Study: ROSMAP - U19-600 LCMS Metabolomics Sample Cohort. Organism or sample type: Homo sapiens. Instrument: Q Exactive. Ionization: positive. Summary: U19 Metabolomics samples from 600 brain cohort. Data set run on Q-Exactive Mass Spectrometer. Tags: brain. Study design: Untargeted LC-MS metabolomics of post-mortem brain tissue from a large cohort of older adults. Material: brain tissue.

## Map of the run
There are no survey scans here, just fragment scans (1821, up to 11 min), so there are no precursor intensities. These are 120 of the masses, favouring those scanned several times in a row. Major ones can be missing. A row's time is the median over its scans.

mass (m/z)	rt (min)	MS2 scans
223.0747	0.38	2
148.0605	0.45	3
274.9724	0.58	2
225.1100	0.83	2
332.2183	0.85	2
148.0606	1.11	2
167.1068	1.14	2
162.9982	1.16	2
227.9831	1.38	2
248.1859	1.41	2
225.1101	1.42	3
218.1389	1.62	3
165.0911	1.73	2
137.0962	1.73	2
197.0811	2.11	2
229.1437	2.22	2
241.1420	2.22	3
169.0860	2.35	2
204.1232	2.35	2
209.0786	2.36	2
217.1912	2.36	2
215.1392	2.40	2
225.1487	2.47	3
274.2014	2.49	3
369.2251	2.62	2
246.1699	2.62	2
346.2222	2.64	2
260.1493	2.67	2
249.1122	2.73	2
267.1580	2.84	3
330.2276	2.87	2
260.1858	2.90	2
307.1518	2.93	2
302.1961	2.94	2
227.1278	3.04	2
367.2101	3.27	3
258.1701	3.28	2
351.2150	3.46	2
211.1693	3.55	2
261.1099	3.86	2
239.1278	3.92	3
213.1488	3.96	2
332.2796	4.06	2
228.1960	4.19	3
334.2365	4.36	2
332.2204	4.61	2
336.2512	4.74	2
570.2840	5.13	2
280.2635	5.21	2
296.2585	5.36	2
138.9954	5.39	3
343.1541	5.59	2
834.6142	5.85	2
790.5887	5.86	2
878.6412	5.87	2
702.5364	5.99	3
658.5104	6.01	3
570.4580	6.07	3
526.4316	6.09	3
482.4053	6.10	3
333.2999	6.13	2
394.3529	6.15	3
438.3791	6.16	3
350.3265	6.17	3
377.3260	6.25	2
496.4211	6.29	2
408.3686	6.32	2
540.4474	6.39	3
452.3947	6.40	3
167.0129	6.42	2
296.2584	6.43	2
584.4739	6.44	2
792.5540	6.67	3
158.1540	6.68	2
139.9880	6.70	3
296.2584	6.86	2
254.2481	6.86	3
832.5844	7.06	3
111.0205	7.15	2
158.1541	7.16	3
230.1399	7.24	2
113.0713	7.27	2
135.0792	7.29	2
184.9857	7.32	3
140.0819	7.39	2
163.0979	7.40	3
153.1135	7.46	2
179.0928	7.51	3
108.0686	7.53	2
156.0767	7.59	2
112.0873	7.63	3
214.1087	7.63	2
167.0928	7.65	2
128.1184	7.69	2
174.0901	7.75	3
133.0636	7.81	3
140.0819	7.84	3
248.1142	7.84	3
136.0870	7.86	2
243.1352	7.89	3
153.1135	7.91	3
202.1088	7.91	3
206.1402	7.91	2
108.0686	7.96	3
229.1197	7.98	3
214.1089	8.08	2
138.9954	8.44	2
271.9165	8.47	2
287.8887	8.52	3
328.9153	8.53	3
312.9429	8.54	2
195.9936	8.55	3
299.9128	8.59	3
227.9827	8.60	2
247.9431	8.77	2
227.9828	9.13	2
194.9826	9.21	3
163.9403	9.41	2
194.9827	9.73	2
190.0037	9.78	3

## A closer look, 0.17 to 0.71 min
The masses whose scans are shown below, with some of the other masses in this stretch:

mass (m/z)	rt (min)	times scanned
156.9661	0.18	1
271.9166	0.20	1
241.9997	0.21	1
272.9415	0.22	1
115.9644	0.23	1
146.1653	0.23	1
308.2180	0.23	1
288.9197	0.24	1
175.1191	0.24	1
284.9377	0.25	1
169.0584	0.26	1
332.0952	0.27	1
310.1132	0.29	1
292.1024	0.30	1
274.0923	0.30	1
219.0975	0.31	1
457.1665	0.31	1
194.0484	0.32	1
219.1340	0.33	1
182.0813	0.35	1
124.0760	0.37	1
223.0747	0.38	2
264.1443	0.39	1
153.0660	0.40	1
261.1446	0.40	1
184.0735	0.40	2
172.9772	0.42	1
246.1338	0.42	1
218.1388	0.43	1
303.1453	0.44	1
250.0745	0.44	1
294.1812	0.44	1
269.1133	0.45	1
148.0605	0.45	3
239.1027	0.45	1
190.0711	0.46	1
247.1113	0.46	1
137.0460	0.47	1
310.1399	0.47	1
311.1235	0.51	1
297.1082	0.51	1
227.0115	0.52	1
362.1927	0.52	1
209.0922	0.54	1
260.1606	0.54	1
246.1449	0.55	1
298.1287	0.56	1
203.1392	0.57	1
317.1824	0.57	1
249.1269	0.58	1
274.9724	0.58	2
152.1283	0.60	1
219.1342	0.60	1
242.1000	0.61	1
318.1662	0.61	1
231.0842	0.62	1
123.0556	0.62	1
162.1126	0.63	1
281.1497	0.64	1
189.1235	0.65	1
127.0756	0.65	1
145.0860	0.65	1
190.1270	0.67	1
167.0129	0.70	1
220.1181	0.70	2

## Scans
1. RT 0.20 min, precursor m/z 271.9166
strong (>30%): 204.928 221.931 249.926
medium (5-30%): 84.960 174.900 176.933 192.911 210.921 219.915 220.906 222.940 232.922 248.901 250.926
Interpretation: Likely inorganic or metal-containing ion.

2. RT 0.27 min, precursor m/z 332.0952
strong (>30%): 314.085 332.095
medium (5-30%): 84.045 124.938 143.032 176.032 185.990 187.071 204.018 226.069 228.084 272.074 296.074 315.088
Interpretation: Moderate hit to N-acetylneuraminate, C(C)(O)=NC1C(O)CC(O)(C(=O)O)OC1C(O)C(O)CO; C11H19NO9 as [M+Na]+. The formula is firmer than the structure. Compound class: Organic oxygen compounds / Organooxygen compounds.
Peaks:
  143.032: C4H8NaO4+ (loss of C7H11NO5)
  226.069: C8H13NNaO5+ (loss of C3H6O4)
  228.084: C8H15NNaO5+ (loss of C3H4O4)
  272.074: C9H15NNaO7+ (loss of C2H4O2)
  314.085: C11H17NNaO8+ (loss of H2O)
  332.095: precursor

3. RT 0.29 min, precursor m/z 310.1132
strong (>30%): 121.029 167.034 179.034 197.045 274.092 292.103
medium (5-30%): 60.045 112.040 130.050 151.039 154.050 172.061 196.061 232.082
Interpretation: Appears at about the same time as scan 2, and together they fit one molecule, C11H19NO9, as [M+Na]+ there and [M+H]+ here. N-acetylneuraminate, C11H19NO9, [M+H]+, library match (level 2). SMILES CC(O)=NC1C(O)CC(O)(C(=O)O)OC1C(O)C(O)CO Alternative with the same formula: Aceneuramic acid (CC(=O)NC(C(O)CC(=O)C(=O)O)C(O)C(O)C(O)CO).
Peaks:
  60.045: C2H6NO+
  112.040: C5H6NO2+ (loss of C6H14O7)
  121.029: C7H5O2+
  130.050: C5H8NO3+ (loss of C6H12O6)
  151.039: C8H7O3+
  154.050: C7H8NO3+
  167.034: C8H7O4+
  172.061: C7H10NO4+ (loss of C4H10O5)
  179.034: C9H7O4+
  196.061: C9H10NO4+
  197.045: C9H9O5+
  232.082: C9H14NO6+ (loss of C2H6O3)
  274.092: C11H16NO7+ (loss of 2 H2O)
  292.103: C11H18NO8+ (loss of H2O)

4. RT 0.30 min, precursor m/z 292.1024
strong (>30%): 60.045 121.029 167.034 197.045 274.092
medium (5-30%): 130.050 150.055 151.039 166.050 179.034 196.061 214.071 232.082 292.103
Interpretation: Appears at about the same time as scan 3, and the two masses fit one molecule, C11H19NO9, as [M+H]+ there and [M+H-H2O]+ here. So this ion is probably C11H18NO8+.
Peaks:
  60.045: C2H6NO+
  121.029: C7H5O2+
  130.050: C5H8NO3+ (loss of C6H10O5)
  150.055: C8H8NO2+
  151.039: C8H7O3+
  166.050: C8H8NO3+
  167.034: C8H7O4+
  179.034: C9H7O4+
  196.061: C9H10NO4+
  197.045: C9H9O5+
  214.071: C9H12NO5+ (loss of C2H6O3)
  232.082: C9H14NO6+ (loss of C2H4O2)
  274.092: C11H16NO7+ (loss of H2O)
  292.103: precursor

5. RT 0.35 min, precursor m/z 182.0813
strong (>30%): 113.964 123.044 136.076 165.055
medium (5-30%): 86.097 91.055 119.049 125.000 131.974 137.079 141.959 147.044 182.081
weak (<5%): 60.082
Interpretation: [M+H]+ of C9H11NO3: Tyrosine, NC(Cc1ccc(O)cc1)C(=O)O. Class: Carboxylic acids and derivatives.
Peaks:
  91.055: C7H7+ benzyl/tropylium
  119.049: C8H7O+ (loss of CH5NO2)
  123.044: C7H7O2+ (loss of C2H5NO)
  136.076: C8H10NO+ tyrosine immonium
  147.044: C9H7O2+ (loss of H2O + NH3)
  165.055: C9H9O3+ (loss of NH3)
  182.081: precursor
Structure candidates for C9H11NO3 [M+H]+, most likely first:
  Tyrosine, NC(Cc1ccc(O)cc1)C(=O)O 92%
  not listed 8%

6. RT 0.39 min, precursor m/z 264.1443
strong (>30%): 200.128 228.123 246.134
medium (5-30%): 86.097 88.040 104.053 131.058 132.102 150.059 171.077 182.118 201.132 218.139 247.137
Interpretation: C11H22NO6+; most likely C11H21NO6 as [M+H]+. No structure assigned. Class: Carboxylic acids and derivatives.
Peaks:
  86.097: C5H12N+ (loss of C6H10O6)
  88.040: C3H6NO2+ (loss of C8H16O4)
  132.102: C6H14NO2+ (loss of C5H8O4)
  182.118: C10H16NO2+
  200.128: C10H18NO3+ (loss of CH2O2 + H2O)
  218.139: C10H20NO4+ (loss of CH2O2)
  228.123: C11H18NO4+ (loss of 2 H2O)
  246.134: C11H20NO5+ (loss of H2O)
Structure candidates for C11H21NO6 [M+H]+, most likely first:
  CC(C)CC(NCC(=O)C(O)C(O)CO)C(=O)O 19%
  CC(C)CC(NCC1(O)OCC(O)C1O)C(=O)O (in silico) 6%
  not listed 75%

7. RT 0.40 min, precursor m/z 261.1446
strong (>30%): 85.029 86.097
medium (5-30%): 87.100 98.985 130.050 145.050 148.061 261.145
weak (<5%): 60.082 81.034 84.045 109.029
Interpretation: C11H21N2O5+; most likely C11H20N2O5 as [M+H]+. No structure assigned.
Peaks:
  60.082: C3H10N+
  84.045: C4H6NO+ (loss of C7H15NO4)
  85.029: C4H5O2+ (loss of C7H16N2O3)
  86.097: C5H12N+ (loss of C6H9NO5)
  109.029: C6H5O2+
  130.050: C5H8NO3+ (loss of C6H13NO2)
  145.050: C6H9O4+ (loss of C5H12N2O)
  148.061: C5H10NO4+ (loss of C6H11NO)
  261.145: precursor

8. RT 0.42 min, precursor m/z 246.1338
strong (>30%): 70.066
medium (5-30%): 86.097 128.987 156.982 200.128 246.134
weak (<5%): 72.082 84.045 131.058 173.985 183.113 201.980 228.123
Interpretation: C11H20NO5+; most likely C11H19NO5 as [M+H]+. No structure assigned. Class: Carboxylic acids and derivatives.
Peaks:
  70.066: C4H8N+ (loss of C7H12O5)
  86.097: C5H12N+ (loss of C6H8O5)
  200.128: C10H18NO3+ (loss of CH2O2)
  228.123: C11H18NO4+ (loss of H2O)
  246.134: precursor

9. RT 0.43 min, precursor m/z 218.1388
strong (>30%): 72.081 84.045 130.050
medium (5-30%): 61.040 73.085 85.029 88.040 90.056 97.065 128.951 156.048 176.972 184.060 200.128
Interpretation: Ion formula C10H20NO4+; adduct and structure open.
Peaks:
  72.081: C4H10N+ (loss of C6H10O4)
  84.045: C4H6NO+ (loss of C6H14O3)
  85.029: C4H5O2+ (loss of C6H15NO2)
  88.040: C3H6NO2+ (loss of C7H14O2)
  90.056: C3H8NO2+ (loss of C7H12O2)
  97.065: C6H9O+ (loss of C4H11NO3)
  130.050: C5H8NO3+ (loss of C5H12O)
  200.128: C10H18NO3+ (loss of H2O)

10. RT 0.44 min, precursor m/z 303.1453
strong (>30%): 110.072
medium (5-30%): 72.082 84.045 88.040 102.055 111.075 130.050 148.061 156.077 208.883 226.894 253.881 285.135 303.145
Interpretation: C15H19N4O3+; most likely C15H18N4O3 as [M+H]+. No structure assigned. Class: Carboxylic acids and derivatives.
Peaks:
  72.082: C4H10N+
  84.045: C4H6NO+
  88.040: C3H6NO2+
  102.055: C4H8NO2+
  110.072: C5H8N3+ (loss of C10H11NO3)
  130.050: C5H8NO3+ (loss of C10H11N3)
  156.077: C6H10N3O2+ (loss of C9H9NO)
  285.135: C15H17N4O2+ (loss of H2O)
  303.145: precursor
Structure candidates for C15H18N4O3 [M+H]+, most likely first:
  Histidinyl-Phenylalanine, NC(Cc1cnc[nH]1)C(=O)NC(Cc1ccccc1)C(=O)O 32%
  Phe-his, NC(Cc1ccccc1)C(=O)NC(Cc1cnc[nH]1)C(=O)O 4%
  not listed 64%

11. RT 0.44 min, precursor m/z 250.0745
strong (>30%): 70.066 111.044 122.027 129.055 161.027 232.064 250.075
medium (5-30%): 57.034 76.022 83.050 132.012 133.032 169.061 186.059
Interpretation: C9H16NO5S+; most likely C9H15NO5S as [M+H]+. No structure assigned. Class: Carboxylic acids and derivatives.
Peaks:
  57.034: C3H5O+ (loss of C6H11NO4S)
  70.066: C4H8N+ (loss of C5H8O5S)
  76.022: C2H6NS+ (loss of C7H10O5)
  83.050: C5H7O+ (loss of C4H9NO4S)
  111.044: C6H7O2+ (loss of C3H9NO3S)
  122.027: C3H8NO2S+ (loss of C6H8O3)
  129.055: C6H9O3+ (loss of C3H7NO2S)
  132.012: C4H6NO2S+ (loss of C5H10O3)
  133.032: C5H9O2S+ (loss of C4H7NO3)
  161.027: C6H9O3S+ (loss of C3H7NO2)
  186.059: C8H12NO2S+ (loss of CH2O2 + H2O)
  232.064: C9H14NO4S+ (loss of H2O)
  250.075: precursor
Structure candidates for C9H15NO5S [M+H]+, most likely first:
  CCC(=O)CC(SCC(N)C(=O)O)C(=O)O (in silico) 12%
  not listed 88%

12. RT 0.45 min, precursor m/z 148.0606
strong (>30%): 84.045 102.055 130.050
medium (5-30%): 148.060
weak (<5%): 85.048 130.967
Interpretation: glutamic acid, C5H9NO4, [M+H]+, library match (level 2). SMILES NC(CCC(=O)O)C(=O)O. (Organic acids and derivatives / Carboxylic acids and derivatives).
Peaks:
  84.045: C4H6NO+ (loss of CH2O2 + H2O)
  102.055: C4H8NO2+ (loss of CH2O2)
  130.050: C5H8NO3+ (loss of H2O)
  148.060: precursor

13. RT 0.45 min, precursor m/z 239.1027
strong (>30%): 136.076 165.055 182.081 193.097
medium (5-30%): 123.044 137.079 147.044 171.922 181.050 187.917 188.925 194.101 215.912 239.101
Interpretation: Formula C11H14N2O4, ion [M+H]+. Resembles Gly-Tyr (NCC(=O)NC(Cc1ccc(O)cc1)C(=O)O) but not peak for peak; possibly an isomer. Compound class: Organic acids and derivatives > Carboxylic acids and derivatives.
Peaks:
  123.044: C7H7O2+ (loss of C4H8N2O2)
  136.076: C8H10NO+ (loss of C3H5NO3)
  147.044: C9H7O2+ (loss of C2H8N2O2)
  165.055: C9H9O3+ (loss of C2H6N2O)
  182.081: C9H12NO3+ (loss of C2H3NO)
  193.097: C10H13N2O2+ (loss of CH2O2)
  239.101: precursor

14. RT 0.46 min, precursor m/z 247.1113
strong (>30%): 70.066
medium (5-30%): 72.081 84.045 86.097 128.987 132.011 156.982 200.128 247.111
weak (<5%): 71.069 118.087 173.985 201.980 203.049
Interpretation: C10H19N2O3S+; most likely C10H18N2O3S as [M+H]+. No structure assigned. Class: Carboxylic acids and derivatives.
Peaks:
  70.066: C4H8N+ (loss of C6H11NO3S)
  72.081: C4H10N+ (loss of C6H9NO3S)
  84.045: C4H6NO+ (loss of C6H13NO2S)
  86.097: C5H12N+ (loss of C5H7NO3S)
  128.987: C4H3NO2S+•
  132.011: C4H6NO2S+ (loss of C6H13NO)
  200.128: C10H18NO3+ (loss of HNS)
  203.049: C7H11N2O3S+ (loss of C3H8)
  247.111: precursor
Structure candidates for C10H18N2O3S [M+H]+, most likely first:
  Prolyl-Methionine, CSCCC(NC(=O)C1CCCN1)C(=O)O 39%
  not listed 61%

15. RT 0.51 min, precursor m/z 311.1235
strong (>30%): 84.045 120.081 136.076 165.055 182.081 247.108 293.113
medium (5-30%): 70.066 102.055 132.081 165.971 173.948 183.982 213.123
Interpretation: Tentative: alpha-Glutamyl-Tyrosine (C14H18N2O6, [M+H]+), NC(CCC(=O)O)C(=O)NC(Cc1ccc(O)cc1)C(=O)O, or a close isomer. Class: Carboxylic acids and derivatives.
Peaks:
  84.045: C4H6NO+
  102.055: C4H8NO2+
  120.081: C8H10N+ (loss of C6H9NO6)
  136.076: C8H10NO+ (loss of C6H9NO5)
  165.055: C9H9O3+ (loss of C5H10N2O3)
  182.081: C9H12NO3+ (loss of C5H7NO3)
  213.123: C10H17N2O3+ (loss of C4H2O3)
  247.108: C13H15N2O3+ (loss of CH2O2 + H2O)
  293.113: C14H17N2O5+ (loss of H2O)

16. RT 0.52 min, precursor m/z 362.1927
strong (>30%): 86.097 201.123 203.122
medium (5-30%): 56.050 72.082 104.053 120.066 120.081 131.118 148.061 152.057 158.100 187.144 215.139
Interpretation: C15H28N3O7+; most likely C15H27N3O7 as [M+H]+. No structure assigned. Class: Polypeptides.
Peaks:
  56.050: C3H6N+
  72.082: C4H10N+
  86.097: C5H12N+
  120.066: C4H10NO3+
  120.081: C8H10N+
  131.118: C6H15N2O+
  148.061: C5H10NO4+
  187.144: C9H19N2O2+ (loss of C6H9NO5)
  201.123: C9H17N2O3+ (loss of C6H11NO4)
  215.139: C10H19N2O3+ (loss of C5H9NO4)

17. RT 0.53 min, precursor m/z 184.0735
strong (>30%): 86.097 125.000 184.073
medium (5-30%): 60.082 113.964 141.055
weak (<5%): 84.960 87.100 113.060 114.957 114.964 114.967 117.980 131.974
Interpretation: Ion formula C5H15NO4P+; adduct and structure open.
Peaks:
  60.082: C3H10N+ (loss of C2H5O4P)
  86.097: C5H12N+ (loss of H3PO4)
  125.000: C2H6O4P+ (loss of C3H9N)
  184.073: precursor

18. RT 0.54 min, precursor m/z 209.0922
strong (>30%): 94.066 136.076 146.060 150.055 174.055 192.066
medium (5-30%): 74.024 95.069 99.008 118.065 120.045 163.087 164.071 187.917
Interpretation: Kynurenine, C10H12N2O3, [M+H]+, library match (level 2). SMILES Nc1ccccc1C(=O)CC(N)C(=O)O.
Peaks:
  74.024: C2H4NO2+ (loss of C8H9NO)
  94.066: C6H8N+ from *c1ccccc1N
  99.008: C4H3O3+ (loss of C6H10N2)
  118.065: C8H8N+ (loss of C2H5NO3)
  120.045: C7H6NO+ from *C(=O)c1ccccc1N
  136.076: C8H10NO+ from *CC(=O)c1ccccc1N
  146.060: C9H8NO+ (loss of CH5NO2)
  150.055: C8H8NO2+ (loss of C2H5NO)
  163.087: C9H11N2O+ (loss of CH2O2)
  164.071: C9H10NO2+ (loss of CH3NO)
  174.055: C10H8NO2+ (loss of H2O + NH3)
  192.066: C10H10NO3+ (loss of NH3)

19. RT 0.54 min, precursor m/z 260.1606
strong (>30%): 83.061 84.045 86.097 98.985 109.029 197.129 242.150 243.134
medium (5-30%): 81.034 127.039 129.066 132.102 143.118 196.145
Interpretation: C11H22N3O4+; most likely C11H21N3O4 as [M+H]+. No structure assigned. Class: Carboxylic acids and derivatives.
Peaks:
  81.034: C5H5O+ (loss of C6H17N3O3)
  83.061: C4H7N2+ (loss of C7H15NO4)
  84.045: C4H6NO+ (loss of C7H16N2O3)
  86.097: C5H12N+ (loss of C6H10N2O4)
  109.029: C6H5O2+
  127.039: C6H7O3+ (loss of C5H15N3O)
  129.066: C5H9N2O2+ (loss of C6H13NO2)
  132.102: C6H14NO2+ (loss of C5H8N2O2)
  143.118: C7H15N2O+ (loss of C4H7NO3)
  196.145: C10H18N3O+ (loss of CH2O2 + H2O)
  197.129: C10H17N2O2+ (loss of CH5NO2)
  242.150: C11H20N3O3+ (loss of H2O)
  243.134: C11H19N2O4+ (loss of NH3)
Structure candidates for C11H21N3O4 [M+H]+, most likely first:
  Gln-Ile, CCC(C)C(NC(=O)C(N)CCC(N)=O)C(=O)O 10%
  Gln-Leu, CC(C)CC(NC(=O)C(N)CCC(N)=O)C(=O)O 6%
  not listed 84%

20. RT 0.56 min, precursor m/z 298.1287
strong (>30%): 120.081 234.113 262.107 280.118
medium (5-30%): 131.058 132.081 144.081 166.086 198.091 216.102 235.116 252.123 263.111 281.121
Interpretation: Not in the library, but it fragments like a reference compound (O=CC(NC(Cc1ccccc1)C(=O)O)C(O)C(O)C(O)CO) offset by -30.0106 = -CH2O. Ion C14H20NO6+, neutral C14H19NO6. The scaffold is a hypothesis.
Peaks:
  120.081: C8H10N+ (loss of C6H10O6)
  132.081: C9H10N+ (loss of C5H10O6)
  144.081: C10H10N+ (loss of C4H10O6)
  166.086: C9H12NO2+ (loss of C5H8O4)
  198.091: C13H12NO+
  216.102: C13H14NO2+
  234.113: C13H16NO3+ (loss of CH2O2 + H2O)
  252.123: C13H18NO4+ (loss of CH2O2)
  262.107: C14H16NO4+ (loss of 2 H2O)
  280.118: C14H18NO5+ (loss of H2O)

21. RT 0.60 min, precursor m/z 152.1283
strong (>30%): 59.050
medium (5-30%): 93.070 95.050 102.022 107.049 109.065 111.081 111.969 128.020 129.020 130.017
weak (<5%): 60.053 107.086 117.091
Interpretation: C6H18NO3+; most likely C6H14O3 as [M+NH4]+. No structure assigned. Class: Organooxygen compounds.
Peaks:
  59.050: C3H7O+
  117.091: C6H13O2+ (loss of H2O + NH3)
Structure candidates for C6H14O3 [M+NH4]+, most likely first:
  poly(propylene glycol) macromolecule, CC(O)COC(C)CO 11%
  1,1'-oxydi-2-propanol, CC(O)COCC(C)O 7%
  not listed 82%

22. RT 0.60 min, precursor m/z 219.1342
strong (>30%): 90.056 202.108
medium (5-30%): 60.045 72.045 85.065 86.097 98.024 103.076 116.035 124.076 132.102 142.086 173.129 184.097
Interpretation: C9H19N2O4+; most likely C9H18N2O4 as [M+H]+. No structure assigned.
Peaks:
  60.045: C2H6NO+ (loss of C7H13NO3)
  72.045: C3H6NO+ (loss of C6H13NO3)
  85.065: C5H9O+ (loss of C4H10N2O3)
  86.097: C5H12N+ (loss of C4H7NO4)
  90.056: C3H8NO2+ (loss of C6H11NO2)
  98.024: C4H4NO2+
  103.076: C5H11O2+ (loss of C4H8N2O2)
  116.035: C4H6NO3+ (loss of C5H13NO)
  124.076: C7H10NO+
  132.102: C6H14NO2+ (loss of C3H5NO2)
  142.086: C7H12NO2+ (loss of C2H7NO2)
  173.129: C8H17N2O2+ (loss of CH2O2)
  184.097: C9H14NO3+ (loss of H2O + NH3)
  202.108: C9H16NO4+ (loss of NH3)
Structure candidates for C9H18N2O4 [M+H]+, most likely first:
  Pantothenamide, CC(C)(CO)C(O)C(=O)NCCC(N)=O 47%
  CC(C)(CN)C(O)C(=O)NCCC(=O)O 4%
  not listed 49%

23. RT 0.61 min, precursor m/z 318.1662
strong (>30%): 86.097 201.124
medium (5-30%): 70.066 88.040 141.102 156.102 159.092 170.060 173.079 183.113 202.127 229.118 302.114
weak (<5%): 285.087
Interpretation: C13H24N3O6+; most likely C13H23N3O6 as [M+H]+. No structure assigned. Class: Polypeptides.
Peaks:
  70.066: C4H8N+
  86.097: C5H12N+
  88.040: C3H6NO2+
  141.102: C7H13N2O+ (loss of C6H11NO5)
  156.102: C8H14NO2+ (loss of C5H10N2O4)
  159.092: C10H11N2+
  170.060: C11H8NO+
  183.113: C9H15N2O2+ (loss of C4H9NO4)
  201.124: C9H17N2O3+ (loss of C4H7NO3)
  229.118: C10H17N2O4+ (loss of C3H7NO2)
Structure candidates for C13H23N3O6 [M+H]+, most likely first:
  Asp-Ile-Ala, CCC(C)C(NC(=O)C(N)CC(=O)O)C(=O)NC(C)C(=O)O 30%
  Ile-Asp-Ala, CCC(C)C(N)C(=O)NC(CC(=O)O)C(=O)NC(C)C(=O)O 4%
  not listed 66%

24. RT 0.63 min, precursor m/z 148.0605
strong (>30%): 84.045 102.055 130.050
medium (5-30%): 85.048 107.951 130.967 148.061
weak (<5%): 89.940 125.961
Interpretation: Neutral formula C5H9NO4 ([M+H]+); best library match glutamic acid, SMILES NC(CCC(=O)O)C(=O)O. Class: Carboxylic acids and derivatives.
Peaks:
  84.045: C4H6NO+ (loss of CH2O2 + H2O)
  102.055: C4H8NO2+ (loss of CH2O2)
  130.050: C5H8NO3+ (loss of H2O)
  148.061: precursor

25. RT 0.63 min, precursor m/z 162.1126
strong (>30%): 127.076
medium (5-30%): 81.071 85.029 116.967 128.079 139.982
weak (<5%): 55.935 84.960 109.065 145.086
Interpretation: C7H16NO3+; most likely C7H12O3 as [M+NH4]+. No structure assigned.
Peaks:
  81.071: C6H9+
  85.029: C4H5O2+
  109.065: C7H9O+ (loss of 2 H2O + NH3)
  127.076: C7H11O2+ (loss of H2O + NH3)

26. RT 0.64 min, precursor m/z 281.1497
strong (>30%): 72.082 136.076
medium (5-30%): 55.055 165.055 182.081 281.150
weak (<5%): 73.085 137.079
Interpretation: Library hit: Val-Tyr; C14H20N2O4; [M+H]+; CC(C)C(N)C(=O)NC(Cc1ccc(O)cc1)C(=O)O. Belongs to Carboxylic acids and derivatives.
Peaks:
  55.055: C4H7+
  72.082: C4H10N+ valine immonium
  136.076: C8H10NO+ tyrosine immonium
  165.055: C9H9O3+ from *C(Cc1ccc(O)cc1)C(=O)O
  182.081: C9H12NO3+ from *NC(Cc1ccc(O)cc1)C(=O)O
  281.150: precursor

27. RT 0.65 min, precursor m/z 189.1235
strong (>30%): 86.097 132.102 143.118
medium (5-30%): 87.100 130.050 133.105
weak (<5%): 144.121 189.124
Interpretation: C8H17N2O3+; most likely C8H16N2O3 as [M+H]+. No structure assigned. Class: Carboxylic acids and derivatives.
Peaks:
  86.097: C5H12N+ (loss of C3H5NO3)
  130.050: C5H8NO3+ (loss of C3H9N)
  132.102: C6H14NO2+ (loss of C2H3NO)
  143.118: C7H15N2O+ (loss of CH2O2)
  189.124: precursor
Structure candidates for C8H16N2O3 [M+H]+, most likely first:
  Gly-Ile, CCC(C)C(NC(=O)CN)C(=O)O 15%
  Gly-Leu, CC(C)CC(NC(=O)CN)C(=O)O 12%
  not listed 73%

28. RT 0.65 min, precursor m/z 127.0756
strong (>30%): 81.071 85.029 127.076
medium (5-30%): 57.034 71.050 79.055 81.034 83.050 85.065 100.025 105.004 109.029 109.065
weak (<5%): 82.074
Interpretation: Elutes with scan 25, and the two masses fit one molecule, C7H12O3, as [M+NH4]+ there and [M+H-H2O]+ here. That would make the ion C7H11O2+.
Peaks:
  57.034: C3H5O+ (loss of C4H6O)
  71.050: C4H7O+ (loss of C3H4O)
  79.055: C6H7+ (loss of CH4O2)
  81.034: C5H5O+ (loss of C2H6O)
  81.071: C6H9+ (loss of CH2O2)
  83.050: C5H7O+ (loss of C2H4O)
  85.029: C4H5O2+ (loss of C3H6)
  85.065: C5H9O+ (loss of C2H2O)
  109.065: C7H9O+ (loss of H2O)
  127.076: precursor

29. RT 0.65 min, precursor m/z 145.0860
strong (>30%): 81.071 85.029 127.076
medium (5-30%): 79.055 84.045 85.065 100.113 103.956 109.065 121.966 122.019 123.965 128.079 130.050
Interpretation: Comes out with scan 25, and together they fit one molecule, C7H12O3, as [M+NH4]+ there and [M+H]+ here. So this ion is probably C7H13O3+.
Peaks:
  79.055: C6H7+
  81.071: C6H9+ (loss of CH2O2 + H2O)
  85.029: C4H5O2+ (loss of C3H8O)
  85.065: C5H9O+ (loss of C2H4O2)
  109.065: C7H9O+ (loss of 2 H2O)
  127.076: C7H11O2+ (loss of H2O)

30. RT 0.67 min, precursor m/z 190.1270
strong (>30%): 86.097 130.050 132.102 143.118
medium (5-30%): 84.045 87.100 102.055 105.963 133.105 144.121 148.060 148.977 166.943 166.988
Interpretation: C8H17N2O3+; most likely C8H16N2O3 as [M+H]+. No structure assigned. Class: Carboxylic acids and derivatives. The selected precursor is its M+1 isotope peak.

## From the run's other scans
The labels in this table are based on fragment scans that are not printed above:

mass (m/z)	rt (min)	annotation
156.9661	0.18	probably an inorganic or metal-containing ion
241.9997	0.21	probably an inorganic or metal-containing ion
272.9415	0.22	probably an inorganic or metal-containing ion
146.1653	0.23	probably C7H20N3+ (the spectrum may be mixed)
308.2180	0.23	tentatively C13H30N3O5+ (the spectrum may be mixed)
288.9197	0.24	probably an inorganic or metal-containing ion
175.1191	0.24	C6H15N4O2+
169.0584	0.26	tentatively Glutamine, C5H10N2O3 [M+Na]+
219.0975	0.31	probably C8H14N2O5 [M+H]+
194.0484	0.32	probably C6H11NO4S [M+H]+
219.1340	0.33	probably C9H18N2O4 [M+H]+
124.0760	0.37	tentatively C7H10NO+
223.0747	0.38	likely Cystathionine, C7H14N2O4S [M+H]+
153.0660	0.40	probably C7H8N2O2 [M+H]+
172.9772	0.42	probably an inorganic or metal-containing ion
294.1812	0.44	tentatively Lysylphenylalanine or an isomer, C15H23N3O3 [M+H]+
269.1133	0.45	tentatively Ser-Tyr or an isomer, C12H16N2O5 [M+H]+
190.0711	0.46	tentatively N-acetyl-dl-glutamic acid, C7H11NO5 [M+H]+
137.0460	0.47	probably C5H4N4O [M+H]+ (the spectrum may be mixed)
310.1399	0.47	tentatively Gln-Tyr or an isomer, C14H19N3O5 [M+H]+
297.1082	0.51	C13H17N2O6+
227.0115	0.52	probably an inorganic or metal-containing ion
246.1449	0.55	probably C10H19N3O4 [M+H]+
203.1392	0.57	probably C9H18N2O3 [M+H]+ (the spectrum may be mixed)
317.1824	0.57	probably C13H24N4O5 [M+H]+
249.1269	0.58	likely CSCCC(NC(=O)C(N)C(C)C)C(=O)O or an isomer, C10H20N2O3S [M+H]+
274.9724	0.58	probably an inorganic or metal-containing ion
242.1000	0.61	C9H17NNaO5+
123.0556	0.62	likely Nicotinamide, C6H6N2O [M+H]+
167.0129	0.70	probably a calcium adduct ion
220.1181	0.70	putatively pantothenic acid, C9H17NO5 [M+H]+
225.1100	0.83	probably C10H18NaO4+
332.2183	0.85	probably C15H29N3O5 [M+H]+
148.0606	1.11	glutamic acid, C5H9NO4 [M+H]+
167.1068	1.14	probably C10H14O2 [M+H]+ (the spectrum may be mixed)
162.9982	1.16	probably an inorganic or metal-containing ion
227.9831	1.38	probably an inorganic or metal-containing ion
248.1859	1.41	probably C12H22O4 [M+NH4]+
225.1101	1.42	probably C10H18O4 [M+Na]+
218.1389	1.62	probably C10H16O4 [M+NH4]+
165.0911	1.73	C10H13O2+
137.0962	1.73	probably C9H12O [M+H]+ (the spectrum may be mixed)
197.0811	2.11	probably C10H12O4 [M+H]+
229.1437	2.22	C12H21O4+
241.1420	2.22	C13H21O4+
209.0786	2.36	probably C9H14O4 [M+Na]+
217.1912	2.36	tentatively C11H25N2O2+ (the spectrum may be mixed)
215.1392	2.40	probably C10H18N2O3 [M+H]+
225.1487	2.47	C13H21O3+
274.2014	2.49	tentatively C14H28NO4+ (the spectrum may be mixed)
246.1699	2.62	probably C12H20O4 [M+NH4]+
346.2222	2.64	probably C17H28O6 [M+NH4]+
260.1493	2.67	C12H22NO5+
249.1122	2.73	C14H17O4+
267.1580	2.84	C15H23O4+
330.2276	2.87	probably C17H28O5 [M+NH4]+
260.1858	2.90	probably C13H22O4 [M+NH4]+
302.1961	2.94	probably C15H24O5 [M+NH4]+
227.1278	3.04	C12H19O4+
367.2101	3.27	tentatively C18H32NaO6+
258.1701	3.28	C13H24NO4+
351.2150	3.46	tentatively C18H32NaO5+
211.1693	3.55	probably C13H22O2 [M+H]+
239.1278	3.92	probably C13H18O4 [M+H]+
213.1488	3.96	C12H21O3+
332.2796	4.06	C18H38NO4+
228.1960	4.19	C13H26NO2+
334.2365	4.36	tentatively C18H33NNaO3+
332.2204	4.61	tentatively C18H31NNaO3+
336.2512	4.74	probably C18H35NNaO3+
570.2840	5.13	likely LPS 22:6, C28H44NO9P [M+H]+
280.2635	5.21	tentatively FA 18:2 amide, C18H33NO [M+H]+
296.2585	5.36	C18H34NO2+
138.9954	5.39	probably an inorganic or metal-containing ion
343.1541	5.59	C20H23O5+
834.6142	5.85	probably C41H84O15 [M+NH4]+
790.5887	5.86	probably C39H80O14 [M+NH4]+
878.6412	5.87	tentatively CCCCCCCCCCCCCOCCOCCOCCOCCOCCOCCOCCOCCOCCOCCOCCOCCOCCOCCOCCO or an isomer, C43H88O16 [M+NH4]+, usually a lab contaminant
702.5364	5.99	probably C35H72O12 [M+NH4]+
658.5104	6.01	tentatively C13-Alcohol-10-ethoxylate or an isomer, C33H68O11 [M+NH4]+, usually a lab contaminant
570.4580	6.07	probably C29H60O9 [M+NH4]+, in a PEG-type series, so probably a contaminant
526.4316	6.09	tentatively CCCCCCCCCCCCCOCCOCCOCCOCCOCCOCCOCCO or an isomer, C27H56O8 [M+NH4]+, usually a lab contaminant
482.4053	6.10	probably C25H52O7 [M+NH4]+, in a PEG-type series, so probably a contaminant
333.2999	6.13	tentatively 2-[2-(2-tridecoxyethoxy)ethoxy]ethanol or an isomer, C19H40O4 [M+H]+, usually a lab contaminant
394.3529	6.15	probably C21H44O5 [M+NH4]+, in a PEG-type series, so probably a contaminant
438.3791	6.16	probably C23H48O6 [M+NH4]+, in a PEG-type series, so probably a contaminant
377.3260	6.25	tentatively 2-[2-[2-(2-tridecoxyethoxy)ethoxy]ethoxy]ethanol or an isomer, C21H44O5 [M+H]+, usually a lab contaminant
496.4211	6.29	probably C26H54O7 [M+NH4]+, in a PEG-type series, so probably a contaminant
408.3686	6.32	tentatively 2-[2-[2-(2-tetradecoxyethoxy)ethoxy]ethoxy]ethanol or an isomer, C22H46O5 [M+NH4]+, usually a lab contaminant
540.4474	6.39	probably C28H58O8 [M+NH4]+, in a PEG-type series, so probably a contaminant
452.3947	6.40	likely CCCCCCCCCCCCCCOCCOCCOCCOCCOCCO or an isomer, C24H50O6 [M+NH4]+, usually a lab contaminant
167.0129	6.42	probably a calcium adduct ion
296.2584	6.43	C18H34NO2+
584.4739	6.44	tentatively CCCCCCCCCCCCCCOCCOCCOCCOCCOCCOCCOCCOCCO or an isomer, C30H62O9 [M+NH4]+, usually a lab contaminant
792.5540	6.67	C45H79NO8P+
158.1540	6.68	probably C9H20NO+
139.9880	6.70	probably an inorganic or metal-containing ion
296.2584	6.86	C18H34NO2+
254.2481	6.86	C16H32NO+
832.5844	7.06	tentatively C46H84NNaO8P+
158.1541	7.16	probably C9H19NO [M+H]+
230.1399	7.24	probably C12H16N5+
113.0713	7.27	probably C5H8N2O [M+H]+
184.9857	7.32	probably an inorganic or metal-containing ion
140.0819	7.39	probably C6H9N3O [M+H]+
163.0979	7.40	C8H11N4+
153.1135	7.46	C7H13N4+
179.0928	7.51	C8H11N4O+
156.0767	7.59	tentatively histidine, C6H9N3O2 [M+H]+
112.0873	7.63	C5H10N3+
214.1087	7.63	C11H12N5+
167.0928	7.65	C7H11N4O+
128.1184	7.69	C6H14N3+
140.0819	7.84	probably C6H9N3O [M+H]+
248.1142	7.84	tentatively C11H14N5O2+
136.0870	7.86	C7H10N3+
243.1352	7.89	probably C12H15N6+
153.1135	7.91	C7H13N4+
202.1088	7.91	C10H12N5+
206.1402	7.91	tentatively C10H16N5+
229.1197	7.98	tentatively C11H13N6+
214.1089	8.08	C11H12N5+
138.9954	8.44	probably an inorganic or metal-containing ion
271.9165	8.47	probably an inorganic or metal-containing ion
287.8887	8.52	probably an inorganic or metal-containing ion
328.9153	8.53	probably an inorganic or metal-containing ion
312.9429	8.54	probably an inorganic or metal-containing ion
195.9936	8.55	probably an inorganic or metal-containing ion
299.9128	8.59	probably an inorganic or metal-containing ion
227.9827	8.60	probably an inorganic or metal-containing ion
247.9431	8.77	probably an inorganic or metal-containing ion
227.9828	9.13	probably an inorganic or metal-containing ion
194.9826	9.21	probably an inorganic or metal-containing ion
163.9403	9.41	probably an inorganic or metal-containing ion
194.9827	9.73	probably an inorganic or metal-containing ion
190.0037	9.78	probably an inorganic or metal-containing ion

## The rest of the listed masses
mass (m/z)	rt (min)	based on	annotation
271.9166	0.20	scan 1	probably an inorganic or metal-containing ion
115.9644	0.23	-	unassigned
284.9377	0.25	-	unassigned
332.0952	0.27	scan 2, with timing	probably [M+Na]+ of the molecule that gives 310.1132 (putatively N-acetylneuraminate or an isomer)
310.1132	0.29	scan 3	putatively N-acetylneuraminate or an isomer, C11H19NO9 [M+H]+
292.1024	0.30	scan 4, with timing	probably [M+H-H2O]+ of the molecule that gives 310.1132 (putatively N-acetylneuraminate or an isomer)
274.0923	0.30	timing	probably [M+H-2H2O]+ of the molecule that gives 310.1132 (putatively N-acetylneuraminate or an isomer)
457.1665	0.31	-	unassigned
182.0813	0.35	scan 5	Tyrosine, C9H11NO3 [M+H]+
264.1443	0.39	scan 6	probably C11H21NO6 [M+H]+
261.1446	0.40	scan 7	probably C11H20N2O5 [M+H]+
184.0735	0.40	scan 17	C5H15NO4P+
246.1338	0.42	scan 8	probably C11H19NO5 [M+H]+
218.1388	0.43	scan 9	C10H20NO4+
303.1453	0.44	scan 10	probably C15H18N4O3 [M+H]+
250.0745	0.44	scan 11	probably C9H15NO5S [M+H]+
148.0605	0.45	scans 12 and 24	putatively glutamic acid, C5H9NO4 [M+H]+
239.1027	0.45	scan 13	tentatively Gly-Tyr or an isomer, C11H14N2O4 [M+H]+
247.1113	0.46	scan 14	probably C10H18N2O3S [M+H]+
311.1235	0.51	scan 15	tentatively alpha-Glutamyl-Tyrosine or an isomer, C14H18N2O6 [M+H]+
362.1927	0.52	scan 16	probably C15H27N3O7 [M+H]+
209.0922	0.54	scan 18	putatively Kynurenine, C10H12N2O3 [M+H]+
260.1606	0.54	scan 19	probably C11H21N3O4 [M+H]+
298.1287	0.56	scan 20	C14H20NO6+
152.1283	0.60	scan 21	probably C6H14O3 [M+NH4]+
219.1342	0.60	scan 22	probably C9H18N2O4 [M+H]+
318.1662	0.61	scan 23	probably C13H23N3O6 [M+H]+
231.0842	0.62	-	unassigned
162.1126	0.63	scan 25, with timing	probably [M+NH4]+ of the molecule that gives 145.0860 (C7H12O3)
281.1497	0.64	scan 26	putatively Val-Tyr, C14H20N2O4 [M+H]+
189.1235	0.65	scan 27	probably C8H16N2O3 [M+H]+
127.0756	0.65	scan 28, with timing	probably [M+H-H2O]+ of the molecule that gives 145.0860 (C7H12O3)
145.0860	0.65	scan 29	probably C7H12O3 [M+H]+
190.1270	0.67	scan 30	perhaps an isotope peak of C8H17N2O3+
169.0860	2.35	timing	probably [M+H-H2O]+ of the molecule that gives 209.0786 (C9H14O4)
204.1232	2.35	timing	probably [M+NH4]+ of the molecule that gives 209.0786 (C9H14O4)
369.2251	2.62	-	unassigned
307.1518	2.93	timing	probably [M+Na]+ of the molecule that gives 302.1961 (C15H24O5)
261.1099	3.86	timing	probably [M+Na]+ of the molecule that gives 239.1278 (C13H18O4)
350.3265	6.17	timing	probably [M+NH4]+ of the molecule that gives 333.2999 (tentatively 2-[2-(2-tridecoxyethoxy)ethoxy]ethanol or an isomer), usually a lab contaminant
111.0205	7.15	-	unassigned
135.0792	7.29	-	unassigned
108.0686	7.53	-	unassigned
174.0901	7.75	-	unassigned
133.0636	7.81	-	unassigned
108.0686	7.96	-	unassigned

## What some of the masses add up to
- At 0.29 min, 4 masses probably come from one molecule, putatively N-acetylneuraminate or an isomer (C11H19NO9): 310.1132 [M+H]+, 332.0952 [M+Na]+, 292.1024 [M+H-H2O]+ and 274.0923 [M+H-2H2O]+.
- At 0.65 min, 3 masses probably come from one molecule, C7H12O3: 145.0860 [M+H]+, 162.1126 [M+NH4]+ and 127.0756 [M+H-H2O]+.
- At 2.36 min, 3 masses probably come from one molecule, C9H14O4: 209.0786 [M+Na]+, 204.1232 [M+NH4]+ and 169.0860 [M+H-H2O]+.
- At 2.94 min, 2 masses probably come from one molecule, C15H24O5: 302.1961 [M+NH4]+ and 307.1518 [M+Na]+.
- At 3.92 min, 2 masses probably come from one molecule, C13H18O4: 239.1278 [M+H]+ and 261.1099 [M+Na]+.
- At 6.13 min, 2 masses probably come from one molecule, tentatively 2-[2-(2-tridecoxyethoxy)ethoxy]ethanol or an isomer (C19H40O4), usually a lab contaminant: 333.2999 [M+H]+ and 350.3265 [M+NH4]+.